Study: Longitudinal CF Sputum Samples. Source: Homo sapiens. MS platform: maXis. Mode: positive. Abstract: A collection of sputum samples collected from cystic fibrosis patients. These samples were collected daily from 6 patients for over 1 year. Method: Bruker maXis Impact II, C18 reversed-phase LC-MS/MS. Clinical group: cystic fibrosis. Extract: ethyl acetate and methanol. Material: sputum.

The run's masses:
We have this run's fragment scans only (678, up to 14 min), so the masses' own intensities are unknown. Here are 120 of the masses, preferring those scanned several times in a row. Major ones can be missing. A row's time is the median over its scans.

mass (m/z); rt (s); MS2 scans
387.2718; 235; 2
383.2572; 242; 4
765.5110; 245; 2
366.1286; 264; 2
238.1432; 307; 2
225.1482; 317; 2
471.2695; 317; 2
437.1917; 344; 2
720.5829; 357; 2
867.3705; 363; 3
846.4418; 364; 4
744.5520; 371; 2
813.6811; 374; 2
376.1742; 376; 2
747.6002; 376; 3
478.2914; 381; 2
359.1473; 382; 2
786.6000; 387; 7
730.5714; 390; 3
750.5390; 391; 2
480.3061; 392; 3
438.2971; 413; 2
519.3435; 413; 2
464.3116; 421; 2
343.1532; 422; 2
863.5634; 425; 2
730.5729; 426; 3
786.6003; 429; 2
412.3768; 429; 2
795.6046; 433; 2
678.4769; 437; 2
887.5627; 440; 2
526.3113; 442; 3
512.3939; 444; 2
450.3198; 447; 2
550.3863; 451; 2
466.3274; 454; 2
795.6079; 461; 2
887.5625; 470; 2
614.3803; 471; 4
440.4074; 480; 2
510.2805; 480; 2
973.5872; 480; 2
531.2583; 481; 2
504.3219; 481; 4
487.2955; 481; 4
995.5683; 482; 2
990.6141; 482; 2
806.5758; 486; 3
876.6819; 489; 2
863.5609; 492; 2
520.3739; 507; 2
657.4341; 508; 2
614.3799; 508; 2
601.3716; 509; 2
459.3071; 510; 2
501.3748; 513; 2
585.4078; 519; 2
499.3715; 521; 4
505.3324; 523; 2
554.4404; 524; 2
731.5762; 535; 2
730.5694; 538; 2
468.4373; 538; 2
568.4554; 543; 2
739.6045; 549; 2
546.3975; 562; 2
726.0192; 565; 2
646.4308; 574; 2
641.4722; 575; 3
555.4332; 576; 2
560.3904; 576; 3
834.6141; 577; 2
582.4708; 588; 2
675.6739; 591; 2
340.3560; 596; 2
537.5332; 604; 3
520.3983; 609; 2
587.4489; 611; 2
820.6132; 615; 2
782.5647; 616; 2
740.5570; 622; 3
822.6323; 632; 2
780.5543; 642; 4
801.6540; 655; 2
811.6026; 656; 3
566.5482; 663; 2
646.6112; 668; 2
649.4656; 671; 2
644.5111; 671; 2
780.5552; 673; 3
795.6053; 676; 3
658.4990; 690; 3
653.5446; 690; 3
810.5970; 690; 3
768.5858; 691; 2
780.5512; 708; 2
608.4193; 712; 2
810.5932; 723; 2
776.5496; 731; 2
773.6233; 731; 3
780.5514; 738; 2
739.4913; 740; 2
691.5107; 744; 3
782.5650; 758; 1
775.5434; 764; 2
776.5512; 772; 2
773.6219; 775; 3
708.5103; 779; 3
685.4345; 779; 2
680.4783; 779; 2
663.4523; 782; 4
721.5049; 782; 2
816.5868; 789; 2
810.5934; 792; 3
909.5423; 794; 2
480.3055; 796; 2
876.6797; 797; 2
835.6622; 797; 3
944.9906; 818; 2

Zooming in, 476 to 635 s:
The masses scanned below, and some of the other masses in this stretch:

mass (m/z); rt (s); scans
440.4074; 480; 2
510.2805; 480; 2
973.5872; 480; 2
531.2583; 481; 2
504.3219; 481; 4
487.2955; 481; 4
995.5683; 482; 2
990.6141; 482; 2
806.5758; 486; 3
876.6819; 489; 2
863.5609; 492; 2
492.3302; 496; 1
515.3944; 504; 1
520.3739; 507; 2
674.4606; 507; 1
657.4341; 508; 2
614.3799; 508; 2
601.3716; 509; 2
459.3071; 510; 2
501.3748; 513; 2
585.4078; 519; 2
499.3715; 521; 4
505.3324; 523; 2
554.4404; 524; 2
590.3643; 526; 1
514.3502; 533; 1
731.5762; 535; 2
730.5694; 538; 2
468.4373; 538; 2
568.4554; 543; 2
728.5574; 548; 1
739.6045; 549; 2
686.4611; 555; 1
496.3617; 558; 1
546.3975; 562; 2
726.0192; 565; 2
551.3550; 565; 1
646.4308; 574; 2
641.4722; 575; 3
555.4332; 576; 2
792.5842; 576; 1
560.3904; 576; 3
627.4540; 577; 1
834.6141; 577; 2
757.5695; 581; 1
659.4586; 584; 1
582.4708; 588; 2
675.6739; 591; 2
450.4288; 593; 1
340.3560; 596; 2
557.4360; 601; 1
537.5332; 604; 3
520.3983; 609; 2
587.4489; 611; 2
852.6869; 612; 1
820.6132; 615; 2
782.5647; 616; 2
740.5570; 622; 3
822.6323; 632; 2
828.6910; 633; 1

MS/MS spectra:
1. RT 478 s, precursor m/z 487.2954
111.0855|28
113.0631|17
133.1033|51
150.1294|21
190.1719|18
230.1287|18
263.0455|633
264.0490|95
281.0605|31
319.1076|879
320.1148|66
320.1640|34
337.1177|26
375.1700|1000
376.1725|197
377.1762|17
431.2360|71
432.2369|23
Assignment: Tentatively CC(C)(C)c1cc2c(c(C(C)(C)C)c1)OP(=O)(O)Oc1c(cc(C(C)(C)C)cc1C(C)(C)C)C2 (C29H43O4P, [M+H]+).
Chance of each structure for C29H43O4P [M+H]+:
- CC(C)(C)c1cc2c(c(C(C)(C)C)c1)OP(=O)(O)Oc1c(cc(C(C)(C)C)cc1C(C)(C)C)C2: 57%
- none of these: 43%
Assigned peaks:
- 263.0455 C13H12O4P+
- 319.1076 C17H20O4P+
- 375.1700 C21H28O4P+
- 431.2360 C25H36O4P+

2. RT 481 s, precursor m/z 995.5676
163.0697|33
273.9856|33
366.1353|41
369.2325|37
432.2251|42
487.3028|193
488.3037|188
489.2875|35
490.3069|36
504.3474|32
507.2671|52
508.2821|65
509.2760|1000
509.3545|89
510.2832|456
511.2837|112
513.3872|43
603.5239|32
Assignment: Elutes with scan 1, and together they fit one molecule, C29H43O4P, as [M+H]+ there and [2M+Na]+ here. Tentatively CC(C)(C)c1cc2c(c(C(C)(C)C)c1)OP(=O)(O)Oc1c(cc(C(C)(C)C)cc1C(C)(C)C)C2 (C29H43O4P, [2M+Na]+). Another ion of the same compound would help confirm this.

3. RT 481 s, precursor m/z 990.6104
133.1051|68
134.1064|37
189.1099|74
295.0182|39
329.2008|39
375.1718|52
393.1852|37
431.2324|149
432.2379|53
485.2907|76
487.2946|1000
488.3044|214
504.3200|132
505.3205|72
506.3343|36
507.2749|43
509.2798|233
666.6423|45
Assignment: Comes out with scan 1, and the two masses fit one molecule, C29H43O4P, as [M+H]+ there and [2M+NH4]+ here. The ion is then C58H90NO8P2+.
Assigned peaks:
- 189.1099 C9H17O4+

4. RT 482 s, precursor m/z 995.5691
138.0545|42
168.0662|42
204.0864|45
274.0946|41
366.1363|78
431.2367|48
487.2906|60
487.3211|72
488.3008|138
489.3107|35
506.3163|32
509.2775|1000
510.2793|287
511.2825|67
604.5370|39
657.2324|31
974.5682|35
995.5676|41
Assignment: Appears at about the same time as scan 1, and together they fit one molecule, C29H43O4P, as [M+H]+ there and [2M+Na]+ here. Tentatively CC(C)(C)c1cc2c(c(C(C)(C)C)c1)OP(=O)(O)Oc1c(cc(C(C)(C)C)cc1C(C)(C)C)C2 (C29H43O4P, [2M+Na]+). Another ion of the same compound would help confirm this.

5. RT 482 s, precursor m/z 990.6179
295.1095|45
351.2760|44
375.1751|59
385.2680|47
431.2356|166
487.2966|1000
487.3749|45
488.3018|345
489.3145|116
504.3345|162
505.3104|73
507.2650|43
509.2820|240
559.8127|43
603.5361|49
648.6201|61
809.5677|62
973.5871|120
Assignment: Elutes with scan 1, and the two masses fit one molecule, C29H43O4P, as [M+H]+ there and [2M+NH4]+ here. That would make the ion C58H90NO8P2+.
Assigned peaks:
- 375.1751 C28H23O+
- 487.3749 C31H51O4+
- 973.5871 C58H87O8P2+

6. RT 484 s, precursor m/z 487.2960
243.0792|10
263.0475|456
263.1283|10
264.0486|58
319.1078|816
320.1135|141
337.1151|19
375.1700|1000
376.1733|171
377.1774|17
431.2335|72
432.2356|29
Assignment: Tentatively CC(C)(C)c1cc2c(c(C(C)(C)C)c1)OP(=O)(O)Oc1c(cc(C(C)(C)C)cc1C(C)(C)C)C2 (C29H43O4P, [M+H]+). Likely class: Organic phosphoric acids and derivatives.
Chance of each structure for C29H43O4P [M+H]+:
- CC(C)(C)c1cc2c(c(C(C)(C)C)c1)OP(=O)(O)Oc1c(cc(C(C)(C)C)cc1C(C)(C)C)C2: 58%
- none of these: 42%
Assigned peaks:
- 319.1078 C17H20O4P+
- 375.1700 C21H28O4P+
- 431.2335 C25H36O4P+

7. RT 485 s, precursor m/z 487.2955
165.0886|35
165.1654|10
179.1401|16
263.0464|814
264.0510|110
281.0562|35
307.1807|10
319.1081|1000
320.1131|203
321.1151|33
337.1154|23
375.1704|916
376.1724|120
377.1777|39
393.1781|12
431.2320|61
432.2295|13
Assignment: Tentatively CC(C)(C)c1cc2c(c(C(C)(C)C)c1)OP(=O)(O)Oc1c(cc(C(C)(C)C)cc1C(C)(C)C)C2 (C29H43O4P, [M+H]+). A better scan would help confirm this.
Chance of each structure for C29H43O4P [M+H]+:
- CC(C)(C)c1cc2c(c(C(C)(C)C)c1)OP(=O)(O)Oc1c(cc(C(C)(C)C)cc1C(C)(C)C)C2: 53%
- none of these: 47%
Assigned peaks:
- 319.1081 C17H20O4P+
- 375.1704 C21H28O4P+
- 431.2320 C25H36O4P+

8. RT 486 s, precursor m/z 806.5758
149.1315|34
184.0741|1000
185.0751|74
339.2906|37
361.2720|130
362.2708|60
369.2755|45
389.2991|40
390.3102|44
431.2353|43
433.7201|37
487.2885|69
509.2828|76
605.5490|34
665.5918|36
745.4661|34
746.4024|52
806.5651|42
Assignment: Likely formula C46H80NO8P ([M+H]+, ion C46H81NO8P+). Likely class: Glycerophospholipids. A better scan would help confirm this.
Assigned peaks:
- 361.2720 C23H37O3+
- 362.2708 C22H36NO3+
- 390.3102 C21H45NO3P+
- 806.5651 precursor

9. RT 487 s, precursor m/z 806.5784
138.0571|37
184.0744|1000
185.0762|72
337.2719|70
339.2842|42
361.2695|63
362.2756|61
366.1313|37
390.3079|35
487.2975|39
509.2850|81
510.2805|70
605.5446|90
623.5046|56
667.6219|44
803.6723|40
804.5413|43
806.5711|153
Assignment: Tentative composition C45H86KNO6P+. Another ion of the same compound would help confirm this.
Assigned peaks:
- 337.2719 C21H37O3+
- 361.2695 C23H37O3+
- 806.5711 precursor

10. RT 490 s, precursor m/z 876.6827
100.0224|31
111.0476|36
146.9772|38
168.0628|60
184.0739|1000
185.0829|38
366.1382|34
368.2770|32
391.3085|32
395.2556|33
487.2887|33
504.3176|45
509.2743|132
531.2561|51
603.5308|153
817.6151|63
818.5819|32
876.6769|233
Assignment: A weak lead: PC O-44:6, C52H94NO7P, [M+H]+.
Assigned peaks:
- 603.5308 C39H71O4+
- 817.6151 C49H86O7P+
- 876.6769 precursor

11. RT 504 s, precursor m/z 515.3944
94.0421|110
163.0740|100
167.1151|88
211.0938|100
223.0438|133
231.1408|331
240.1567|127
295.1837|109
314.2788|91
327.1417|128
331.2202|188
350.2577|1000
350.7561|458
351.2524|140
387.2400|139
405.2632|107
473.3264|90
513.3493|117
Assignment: Not annotated.

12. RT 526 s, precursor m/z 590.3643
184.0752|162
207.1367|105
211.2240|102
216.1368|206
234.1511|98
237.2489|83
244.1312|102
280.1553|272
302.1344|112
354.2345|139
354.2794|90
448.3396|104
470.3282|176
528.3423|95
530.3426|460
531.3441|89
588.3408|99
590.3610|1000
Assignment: Losses from the precursor: C2H4O2 to 530.3426.

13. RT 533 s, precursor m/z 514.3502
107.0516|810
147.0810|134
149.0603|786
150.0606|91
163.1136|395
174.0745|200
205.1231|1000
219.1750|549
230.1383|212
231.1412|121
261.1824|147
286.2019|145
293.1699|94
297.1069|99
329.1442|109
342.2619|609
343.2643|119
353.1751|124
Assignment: Ion formula C31H48NO5+; adduct and structure open. A better scan would help confirm this.
Assigned peaks:
- 147.0810 C10H11O+
- 149.0603 C9H9O2+
- 174.0745 C7H12NO4+
- 205.1231 C13H17O2+
- 219.1750 C15H23O+
- 230.1383 C11H20NO4+
- 261.1824 C17H25O2+
- 286.2019 C15H28NO4+
- 342.2619 C19H36NO4+

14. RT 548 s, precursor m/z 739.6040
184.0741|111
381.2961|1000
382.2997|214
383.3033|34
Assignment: Ion formula C42H84NaO8+; adduct and structure open.

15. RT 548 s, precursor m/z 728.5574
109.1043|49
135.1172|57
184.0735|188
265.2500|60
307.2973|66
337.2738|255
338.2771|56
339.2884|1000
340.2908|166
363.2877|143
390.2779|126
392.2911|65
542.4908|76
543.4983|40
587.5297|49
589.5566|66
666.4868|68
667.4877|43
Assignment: Lipid PE O-36:3 (C41H78NO7P, [M+H]+); chains and positions are not fixed.
Assigned peaks:
- 135.1172 C10H15+
- 265.2500 C18H33O+
- 307.2973 C21H39O+
- 337.2738 C21H37O3+
- 339.2884 C21H39O3+
- 363.2877 C23H39O3+
- 542.4908 C36H64NO2+
- 589.5566 C39H73O3+
- 666.4868 C38H69NO6P+

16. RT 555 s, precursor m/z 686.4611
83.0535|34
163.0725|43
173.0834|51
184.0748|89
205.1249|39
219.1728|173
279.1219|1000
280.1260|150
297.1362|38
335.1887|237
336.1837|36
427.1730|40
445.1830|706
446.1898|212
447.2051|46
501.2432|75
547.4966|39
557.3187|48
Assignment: Ion formula C40H64NO8+; adduct and structure open. Likely class: Benzene and substituted derivatives.
Assigned peaks:
- 219.1728 C15H23O+
- 279.1219 C15H19O5+
- 445.1830 C24H29O8+
- 501.2432 C28H37O8+

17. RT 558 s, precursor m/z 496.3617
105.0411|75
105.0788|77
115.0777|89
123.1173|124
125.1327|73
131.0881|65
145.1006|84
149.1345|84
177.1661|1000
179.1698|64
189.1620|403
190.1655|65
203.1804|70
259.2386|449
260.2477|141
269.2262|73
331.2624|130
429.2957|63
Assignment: Ion formula C28H50NO6+; adduct and structure open. A better scan would help confirm this. Some main peaks are unassigned, so the spectrum may be mixed.

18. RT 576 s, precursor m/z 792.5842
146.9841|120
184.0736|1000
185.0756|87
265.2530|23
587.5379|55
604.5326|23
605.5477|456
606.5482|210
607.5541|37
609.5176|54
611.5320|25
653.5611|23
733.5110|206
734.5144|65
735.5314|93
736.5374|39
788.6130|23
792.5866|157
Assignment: Level 4: C44H84NNaO7P+.
Assigned peaks:
- 146.9841 C4H4O4P+
- 733.5110 C41H75NaO7P+
- 735.5314 C41H77NaO7P+
- 792.5866 precursor

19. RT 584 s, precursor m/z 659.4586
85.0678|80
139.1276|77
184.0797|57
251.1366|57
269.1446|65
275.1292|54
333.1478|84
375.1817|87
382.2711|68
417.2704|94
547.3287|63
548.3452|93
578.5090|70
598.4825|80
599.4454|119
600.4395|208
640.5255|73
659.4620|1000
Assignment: Tentative composition C36H64N2NaO7+. The call may need more than this one scan.
Assigned peaks:
- 269.1446 C11H22N2NaO4+
- 382.2711 C23H37NNaO2+
- 599.4454 C36H59N2O5+
- 659.4620 precursor

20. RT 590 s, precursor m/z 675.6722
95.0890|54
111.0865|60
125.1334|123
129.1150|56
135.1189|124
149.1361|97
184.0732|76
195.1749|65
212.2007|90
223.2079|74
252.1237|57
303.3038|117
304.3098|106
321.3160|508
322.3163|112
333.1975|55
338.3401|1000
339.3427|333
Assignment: Tentative composition C44H87N2O2+. A better scan would help confirm this.
Assigned peaks:
- 125.1334 C9H17+
- 195.1749 C13H23O+
- 212.2007 C13H26NO+
- 303.3038 C22H39+
- 321.3160 C22H41O+
- 338.3401 C22H44NO+

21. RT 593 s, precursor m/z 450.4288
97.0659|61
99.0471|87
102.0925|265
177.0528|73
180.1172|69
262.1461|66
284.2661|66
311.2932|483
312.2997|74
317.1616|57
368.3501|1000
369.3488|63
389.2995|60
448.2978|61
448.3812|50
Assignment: Ion formula C29H56NO2+; adduct and structure open.
Assigned peaks:
- 97.0659 C6H9O+
- 102.0925 C5H12NO+
- 311.2932 C20H39O2+
- 368.3501 C23H46NO2+
- 369.3488 C27H45+

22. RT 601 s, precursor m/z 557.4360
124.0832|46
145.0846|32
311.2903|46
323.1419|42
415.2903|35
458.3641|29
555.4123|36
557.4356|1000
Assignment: Tentative composition C30H62NaO7+. Another ion of the same compound would help confirm this.

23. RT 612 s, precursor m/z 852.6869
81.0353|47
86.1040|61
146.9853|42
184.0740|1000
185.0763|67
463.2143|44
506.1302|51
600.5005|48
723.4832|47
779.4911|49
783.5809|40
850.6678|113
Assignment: A weak lead: PC O-42:4, C50H94NO7P, [M+H]+. A better scan would help confirm this.
Assigned peaks:
- 146.9853 C4H4O4P+
- 600.5005 C38H66NO4+

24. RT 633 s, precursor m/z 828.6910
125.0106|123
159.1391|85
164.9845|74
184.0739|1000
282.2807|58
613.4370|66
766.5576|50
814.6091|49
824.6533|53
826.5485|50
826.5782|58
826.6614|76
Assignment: Likely formula C48H94NO7P ([M+H]+, ion C48H95NO7P+). A better scan would help confirm this.
Assigned peaks:
- 282.2807 C18H36NO+

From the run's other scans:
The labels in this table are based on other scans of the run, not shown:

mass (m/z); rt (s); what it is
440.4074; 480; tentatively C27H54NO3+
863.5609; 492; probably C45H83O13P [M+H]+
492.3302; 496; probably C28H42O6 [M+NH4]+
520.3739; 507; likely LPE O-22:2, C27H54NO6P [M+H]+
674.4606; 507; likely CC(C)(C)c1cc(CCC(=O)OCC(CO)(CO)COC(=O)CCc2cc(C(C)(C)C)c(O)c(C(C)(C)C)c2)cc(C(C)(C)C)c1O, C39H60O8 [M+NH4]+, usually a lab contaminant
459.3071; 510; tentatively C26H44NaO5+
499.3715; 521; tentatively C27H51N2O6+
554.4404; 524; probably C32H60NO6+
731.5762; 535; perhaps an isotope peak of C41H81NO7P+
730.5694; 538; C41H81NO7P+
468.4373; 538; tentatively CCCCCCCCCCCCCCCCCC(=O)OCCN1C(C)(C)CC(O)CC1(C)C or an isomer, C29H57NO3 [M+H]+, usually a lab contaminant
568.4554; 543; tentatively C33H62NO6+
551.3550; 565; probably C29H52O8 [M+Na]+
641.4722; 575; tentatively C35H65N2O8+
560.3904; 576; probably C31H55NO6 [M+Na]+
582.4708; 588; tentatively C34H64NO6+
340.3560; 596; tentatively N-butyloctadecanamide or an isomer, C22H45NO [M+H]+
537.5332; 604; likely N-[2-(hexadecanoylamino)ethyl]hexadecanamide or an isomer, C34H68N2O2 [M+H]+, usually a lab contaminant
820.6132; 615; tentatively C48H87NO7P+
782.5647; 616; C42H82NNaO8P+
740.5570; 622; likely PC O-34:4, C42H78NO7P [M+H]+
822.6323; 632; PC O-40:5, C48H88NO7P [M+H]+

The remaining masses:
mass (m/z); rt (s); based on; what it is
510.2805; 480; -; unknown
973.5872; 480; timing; probably [2M+H]+ of the molecule that gives 487.2955 (C29H43O4P), usually a lab contaminant
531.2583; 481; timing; probably [M+2Na-H]+ of the molecule that gives 487.2955 (C29H43O4P), usually a lab contaminant
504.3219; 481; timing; probably [M+NH4]+ of the molecule that gives 487.2955 (C29H43O4P), usually a lab contaminant
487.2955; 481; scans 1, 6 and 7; tentatively CC(C)(C)c1cc2c(c(C(C)(C)C)c1)OP(=O)(O)Oc1c(cc(C(C)(C)C)cc1C(C)(C)C)C2, C29H43O4P [M+H]+, usually a lab contaminant
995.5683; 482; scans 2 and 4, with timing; probably [2M+Na]+ of the molecule that gives 487.2955 (C29H43O4P), usually a lab contaminant
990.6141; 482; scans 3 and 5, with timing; probably [2M+NH4]+ of the molecule that gives 487.2955 (C29H43O4P), usually a lab contaminant
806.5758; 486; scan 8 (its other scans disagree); probably C46H80NO8P [M+H]+
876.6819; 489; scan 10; tentatively PC O-44:6, C52H94NO7P [M+H]+
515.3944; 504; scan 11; unknown
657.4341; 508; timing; probably [M+H]+ of the molecule that gives 674.4606 (C39H60O8), usually a lab contaminant
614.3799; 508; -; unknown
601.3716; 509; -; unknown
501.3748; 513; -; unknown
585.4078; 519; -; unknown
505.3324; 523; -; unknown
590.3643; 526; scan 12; unknown
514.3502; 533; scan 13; probably C31H48NO5+
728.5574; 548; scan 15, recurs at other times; PE O-36:3, C41H78NO7P [M+H]+ (perhaps background, or a peak's tail)
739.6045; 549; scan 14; C42H84NaO8+
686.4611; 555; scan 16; C40H64NO8+
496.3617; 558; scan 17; probably C28H50NO6+ (the spectrum may be mixed)
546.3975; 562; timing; probably [M+NH4]+ of the molecule that gives 551.3550 (C29H52O8)
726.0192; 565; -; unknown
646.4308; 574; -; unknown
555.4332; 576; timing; probably [M+NH4]+ of the molecule that gives 560.3904 (C31H55NO6)
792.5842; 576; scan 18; C44H84NNaO7P+
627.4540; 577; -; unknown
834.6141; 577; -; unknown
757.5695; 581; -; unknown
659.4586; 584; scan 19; tentatively C36H64N2NaO7+
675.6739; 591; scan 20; tentatively C44H87N2O2+
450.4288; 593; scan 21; C29H56NO2+
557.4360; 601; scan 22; tentatively C30H62NaO7+
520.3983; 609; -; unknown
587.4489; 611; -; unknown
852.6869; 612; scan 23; tentatively PC O-42:4, C50H94NO7P [M+H]+
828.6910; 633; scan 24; probably C48H94NO7P [M+H]+

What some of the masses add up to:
- At 481 s, 6 masses probably come from one molecule, tentatively CC(C)(C)c1cc2c(c(C(C)(C)C)c1)OP(=O)(O)Oc1c(cc(C(C)(C)C)cc1C(C)(C)C)C2 (C29H43O4P), usually a lab contaminant: 487.2955 [M+H]+, 504.3219 [M+NH4]+, 531.2583 [M+2Na-H]+, 973.5872 [2M+H]+, 995.5683 [2M+Na]+ and 990.6141 [2M+NH4]+.
- At 507 s, 2 masses probably come from one molecule, likely CC(C)(C)c1cc(CCC(=O)OCC(CO)(CO)COC(=O)CCc2cc(C(C)(C)C)c(O)c(C(C)(C)C)c2)cc(C(C)(C)C)c1O (C39H60O8), usually a lab contaminant: 674.4606 [M+NH4]+ and 657.4341 [M+H]+.
- At 565 s, 2 masses probably come from one molecule, C29H52O8: 551.3550 [M+Na]+ and 546.3975 [M+NH4]+.
- At 576 s, 2 masses probably come from one molecule, C31H55NO6: 560.3904 [M+Na]+ and 555.4332 [M+NH4]+.